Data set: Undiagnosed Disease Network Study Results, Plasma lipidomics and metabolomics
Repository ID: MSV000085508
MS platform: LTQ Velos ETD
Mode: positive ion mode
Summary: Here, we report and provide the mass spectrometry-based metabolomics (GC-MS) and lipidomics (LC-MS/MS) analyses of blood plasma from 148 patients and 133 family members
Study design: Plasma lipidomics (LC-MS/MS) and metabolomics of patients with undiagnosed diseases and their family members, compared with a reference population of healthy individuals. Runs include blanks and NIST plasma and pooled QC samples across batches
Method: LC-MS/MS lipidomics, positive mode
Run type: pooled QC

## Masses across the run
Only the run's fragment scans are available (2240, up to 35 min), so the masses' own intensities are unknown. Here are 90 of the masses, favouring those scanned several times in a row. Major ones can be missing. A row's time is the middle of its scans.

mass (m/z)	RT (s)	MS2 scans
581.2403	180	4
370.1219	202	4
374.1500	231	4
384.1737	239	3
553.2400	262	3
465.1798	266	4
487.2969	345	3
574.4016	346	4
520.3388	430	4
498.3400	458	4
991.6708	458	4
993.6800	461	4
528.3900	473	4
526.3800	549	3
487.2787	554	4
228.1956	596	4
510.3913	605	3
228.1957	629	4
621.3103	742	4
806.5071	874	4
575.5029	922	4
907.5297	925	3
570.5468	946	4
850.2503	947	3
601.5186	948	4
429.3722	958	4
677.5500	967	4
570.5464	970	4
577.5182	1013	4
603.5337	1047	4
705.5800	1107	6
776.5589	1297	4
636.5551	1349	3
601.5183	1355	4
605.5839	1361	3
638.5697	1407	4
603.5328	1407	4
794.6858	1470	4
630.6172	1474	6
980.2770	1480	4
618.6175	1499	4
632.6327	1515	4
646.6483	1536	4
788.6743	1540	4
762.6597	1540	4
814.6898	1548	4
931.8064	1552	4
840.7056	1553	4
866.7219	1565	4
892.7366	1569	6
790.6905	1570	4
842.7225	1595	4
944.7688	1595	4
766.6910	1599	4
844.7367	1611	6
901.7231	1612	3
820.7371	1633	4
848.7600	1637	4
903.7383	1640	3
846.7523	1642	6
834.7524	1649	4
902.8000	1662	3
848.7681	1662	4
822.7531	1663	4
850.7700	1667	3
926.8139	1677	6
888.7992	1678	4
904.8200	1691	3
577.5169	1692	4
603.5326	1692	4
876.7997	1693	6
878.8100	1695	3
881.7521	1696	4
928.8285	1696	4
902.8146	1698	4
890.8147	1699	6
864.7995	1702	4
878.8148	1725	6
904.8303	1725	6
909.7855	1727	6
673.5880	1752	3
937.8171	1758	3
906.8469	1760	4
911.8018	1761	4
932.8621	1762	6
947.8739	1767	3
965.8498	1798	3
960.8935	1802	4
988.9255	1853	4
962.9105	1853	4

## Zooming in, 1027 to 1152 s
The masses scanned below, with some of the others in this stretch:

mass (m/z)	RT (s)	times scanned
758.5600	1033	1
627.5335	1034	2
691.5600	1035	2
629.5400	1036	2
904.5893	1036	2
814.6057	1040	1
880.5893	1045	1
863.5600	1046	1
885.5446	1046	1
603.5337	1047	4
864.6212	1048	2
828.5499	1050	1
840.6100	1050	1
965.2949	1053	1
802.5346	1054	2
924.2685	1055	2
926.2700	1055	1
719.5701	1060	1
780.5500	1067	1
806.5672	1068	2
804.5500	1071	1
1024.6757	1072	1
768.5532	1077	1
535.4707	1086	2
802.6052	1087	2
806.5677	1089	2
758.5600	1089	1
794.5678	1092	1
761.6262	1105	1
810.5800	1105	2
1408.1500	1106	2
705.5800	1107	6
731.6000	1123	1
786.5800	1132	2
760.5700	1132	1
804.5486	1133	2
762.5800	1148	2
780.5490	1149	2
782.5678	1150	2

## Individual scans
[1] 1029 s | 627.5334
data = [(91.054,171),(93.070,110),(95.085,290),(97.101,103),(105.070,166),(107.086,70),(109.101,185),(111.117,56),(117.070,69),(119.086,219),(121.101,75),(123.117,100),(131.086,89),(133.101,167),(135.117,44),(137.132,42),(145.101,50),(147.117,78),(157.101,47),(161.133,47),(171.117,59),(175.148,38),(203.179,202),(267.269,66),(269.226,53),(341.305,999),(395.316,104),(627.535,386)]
Fragments: 341.305 C21H41O3+, 203.179 C15H23+, 119.086 C9H11+, 109.101 C8H13+, 95.085 C7H11+, 91.054 C7H7+. Tentative composition C41H71O4+.

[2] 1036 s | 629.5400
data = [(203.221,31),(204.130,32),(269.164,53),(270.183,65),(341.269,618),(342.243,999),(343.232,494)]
Tentative composition C41H71O4+. The selected precursor is its M+2 isotope peak.

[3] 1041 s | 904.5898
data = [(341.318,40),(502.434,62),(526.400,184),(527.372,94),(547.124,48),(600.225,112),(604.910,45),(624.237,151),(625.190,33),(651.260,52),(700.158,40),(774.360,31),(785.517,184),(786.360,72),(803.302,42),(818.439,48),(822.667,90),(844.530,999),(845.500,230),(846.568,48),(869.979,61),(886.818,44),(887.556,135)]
Tentative composition C47H87NO13P+. A better scan would help confirm this. (p = 0.75)

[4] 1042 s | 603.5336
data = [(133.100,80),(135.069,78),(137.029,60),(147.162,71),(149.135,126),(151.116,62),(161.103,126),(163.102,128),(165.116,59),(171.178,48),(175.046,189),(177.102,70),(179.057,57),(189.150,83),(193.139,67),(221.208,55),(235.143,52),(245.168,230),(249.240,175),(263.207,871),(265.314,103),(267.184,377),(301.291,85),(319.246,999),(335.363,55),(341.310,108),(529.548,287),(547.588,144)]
Tentative composition C39H71O4+.

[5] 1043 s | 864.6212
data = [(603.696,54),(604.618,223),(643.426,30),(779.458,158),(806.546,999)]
Tentative composition C46H90NO11S+. A better scan would help confirm this. (p = 0.71)

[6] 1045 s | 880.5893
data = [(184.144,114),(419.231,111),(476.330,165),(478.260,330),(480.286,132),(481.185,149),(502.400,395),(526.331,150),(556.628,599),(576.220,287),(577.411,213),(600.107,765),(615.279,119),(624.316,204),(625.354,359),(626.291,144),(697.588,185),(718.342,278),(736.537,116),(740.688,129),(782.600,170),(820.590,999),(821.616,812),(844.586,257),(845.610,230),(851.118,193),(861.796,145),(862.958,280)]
Assigned ions: 502.400 C28H57NO4P+, 478.260 C29H36NO5+. Tentative composition C45H87NO13P+.

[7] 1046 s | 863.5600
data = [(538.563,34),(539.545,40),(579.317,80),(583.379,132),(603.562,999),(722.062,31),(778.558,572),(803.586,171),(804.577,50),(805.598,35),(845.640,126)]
Tentative composition C45H84O13P+. A better scan would help confirm this. (p = 0.66)

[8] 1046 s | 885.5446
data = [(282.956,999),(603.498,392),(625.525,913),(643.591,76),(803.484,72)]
Tentative composition C45H83NaO13P+. A better scan would help confirm this.

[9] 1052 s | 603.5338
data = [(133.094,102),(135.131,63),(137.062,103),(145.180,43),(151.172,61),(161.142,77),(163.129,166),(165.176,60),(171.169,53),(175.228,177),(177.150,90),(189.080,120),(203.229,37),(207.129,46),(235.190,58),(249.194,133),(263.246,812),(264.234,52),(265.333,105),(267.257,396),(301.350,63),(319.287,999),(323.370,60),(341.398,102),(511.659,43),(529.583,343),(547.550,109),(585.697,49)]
Tentative composition C39H71O4+. A better scan would help confirm this.

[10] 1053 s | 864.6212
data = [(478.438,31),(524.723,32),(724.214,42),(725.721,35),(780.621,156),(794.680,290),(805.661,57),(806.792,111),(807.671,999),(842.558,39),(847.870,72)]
Tentative composition C46H90NO11S+. A better scan would help confirm this. Much of the strong signal is not assigned to this ion.

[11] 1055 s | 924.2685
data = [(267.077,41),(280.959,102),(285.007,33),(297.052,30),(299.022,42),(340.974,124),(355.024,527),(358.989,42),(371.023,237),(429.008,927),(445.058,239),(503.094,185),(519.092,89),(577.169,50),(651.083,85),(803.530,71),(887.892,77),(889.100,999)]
Reads as siloxane background ion. A better scan would help confirm this. (p = 0.93)

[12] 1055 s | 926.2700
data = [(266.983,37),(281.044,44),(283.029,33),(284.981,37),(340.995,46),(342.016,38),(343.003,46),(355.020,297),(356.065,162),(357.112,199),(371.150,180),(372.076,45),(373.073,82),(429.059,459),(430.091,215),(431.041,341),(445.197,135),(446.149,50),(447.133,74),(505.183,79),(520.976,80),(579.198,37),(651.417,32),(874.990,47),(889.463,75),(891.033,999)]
Reads as siloxane background ion. A better scan would help confirm this. (p = 0.90)

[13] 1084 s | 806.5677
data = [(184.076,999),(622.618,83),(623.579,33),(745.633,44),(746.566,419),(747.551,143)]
Likely formula C46H80NO8P ([M+H]+, ion C46H81NO8P+). (p = 0.88) Class: Glycerophospholipids.

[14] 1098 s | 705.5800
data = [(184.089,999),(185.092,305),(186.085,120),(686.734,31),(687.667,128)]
Tentative composition C40H82O7P+. A better scan would help confirm this. (p = 0.54)

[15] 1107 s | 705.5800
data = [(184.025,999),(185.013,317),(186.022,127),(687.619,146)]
Tentative composition C40H82O7P+. A better scan would help confirm this. Much of the strong signal is not assigned to this ion.

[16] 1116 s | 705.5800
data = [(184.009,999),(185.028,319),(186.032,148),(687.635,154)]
Tentative composition C40H82O7P+. A better scan would help confirm this.

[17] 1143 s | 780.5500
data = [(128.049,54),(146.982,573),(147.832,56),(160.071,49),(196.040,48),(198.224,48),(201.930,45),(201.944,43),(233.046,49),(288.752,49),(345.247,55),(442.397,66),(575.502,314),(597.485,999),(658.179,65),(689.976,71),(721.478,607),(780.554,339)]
Assigned ions: 721.478 C39H71NaO8P+, 146.982 C2H5NaO4P+, 128.049 C9H6N+. Likely formula C42H80NO8P ([M+Na]+, ion C42H80NNaO8P+). (p = 0.80) Class: Glycerophospholipids.

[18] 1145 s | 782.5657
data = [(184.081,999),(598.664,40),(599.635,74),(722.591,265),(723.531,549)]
Tentative composition C44H81NO8P+.

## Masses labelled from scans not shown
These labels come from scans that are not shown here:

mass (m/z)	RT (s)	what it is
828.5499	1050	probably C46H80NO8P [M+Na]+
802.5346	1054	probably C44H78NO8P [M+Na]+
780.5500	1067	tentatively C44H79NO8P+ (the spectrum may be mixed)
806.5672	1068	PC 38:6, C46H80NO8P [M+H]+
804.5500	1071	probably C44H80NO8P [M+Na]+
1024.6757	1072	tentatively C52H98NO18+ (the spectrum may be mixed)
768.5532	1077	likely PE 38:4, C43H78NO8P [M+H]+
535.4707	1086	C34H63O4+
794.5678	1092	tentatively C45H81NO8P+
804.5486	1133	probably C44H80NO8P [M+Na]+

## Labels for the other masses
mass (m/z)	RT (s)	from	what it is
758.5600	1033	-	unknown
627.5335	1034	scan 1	tentatively C41H71O4+
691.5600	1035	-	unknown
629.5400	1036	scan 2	perhaps an isotope peak of C41H71O4+
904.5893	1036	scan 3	tentatively C47H87NO13P+
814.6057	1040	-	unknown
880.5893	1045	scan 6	tentatively C45H87NO13P+
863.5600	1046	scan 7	tentatively C45H84O13P+
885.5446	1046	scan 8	tentatively C45H83NaO13P+
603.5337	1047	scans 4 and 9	tentatively C39H71O4+
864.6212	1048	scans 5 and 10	tentatively C46H90NO11S+
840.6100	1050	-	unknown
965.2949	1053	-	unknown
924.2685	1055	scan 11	probably a siloxane background ion
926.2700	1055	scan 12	probably a siloxane background ion
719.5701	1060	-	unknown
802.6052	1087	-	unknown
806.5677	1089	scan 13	probably C46H80NO8P [M+H]+
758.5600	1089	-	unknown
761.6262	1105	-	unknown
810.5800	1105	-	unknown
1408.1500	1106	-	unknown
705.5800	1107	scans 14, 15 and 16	tentatively C40H82O7P+
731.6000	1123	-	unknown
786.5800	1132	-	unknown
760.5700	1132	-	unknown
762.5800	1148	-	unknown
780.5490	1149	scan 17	probably C42H80NO8P [M+Na]+
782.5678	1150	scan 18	tentatively C44H81NO8P+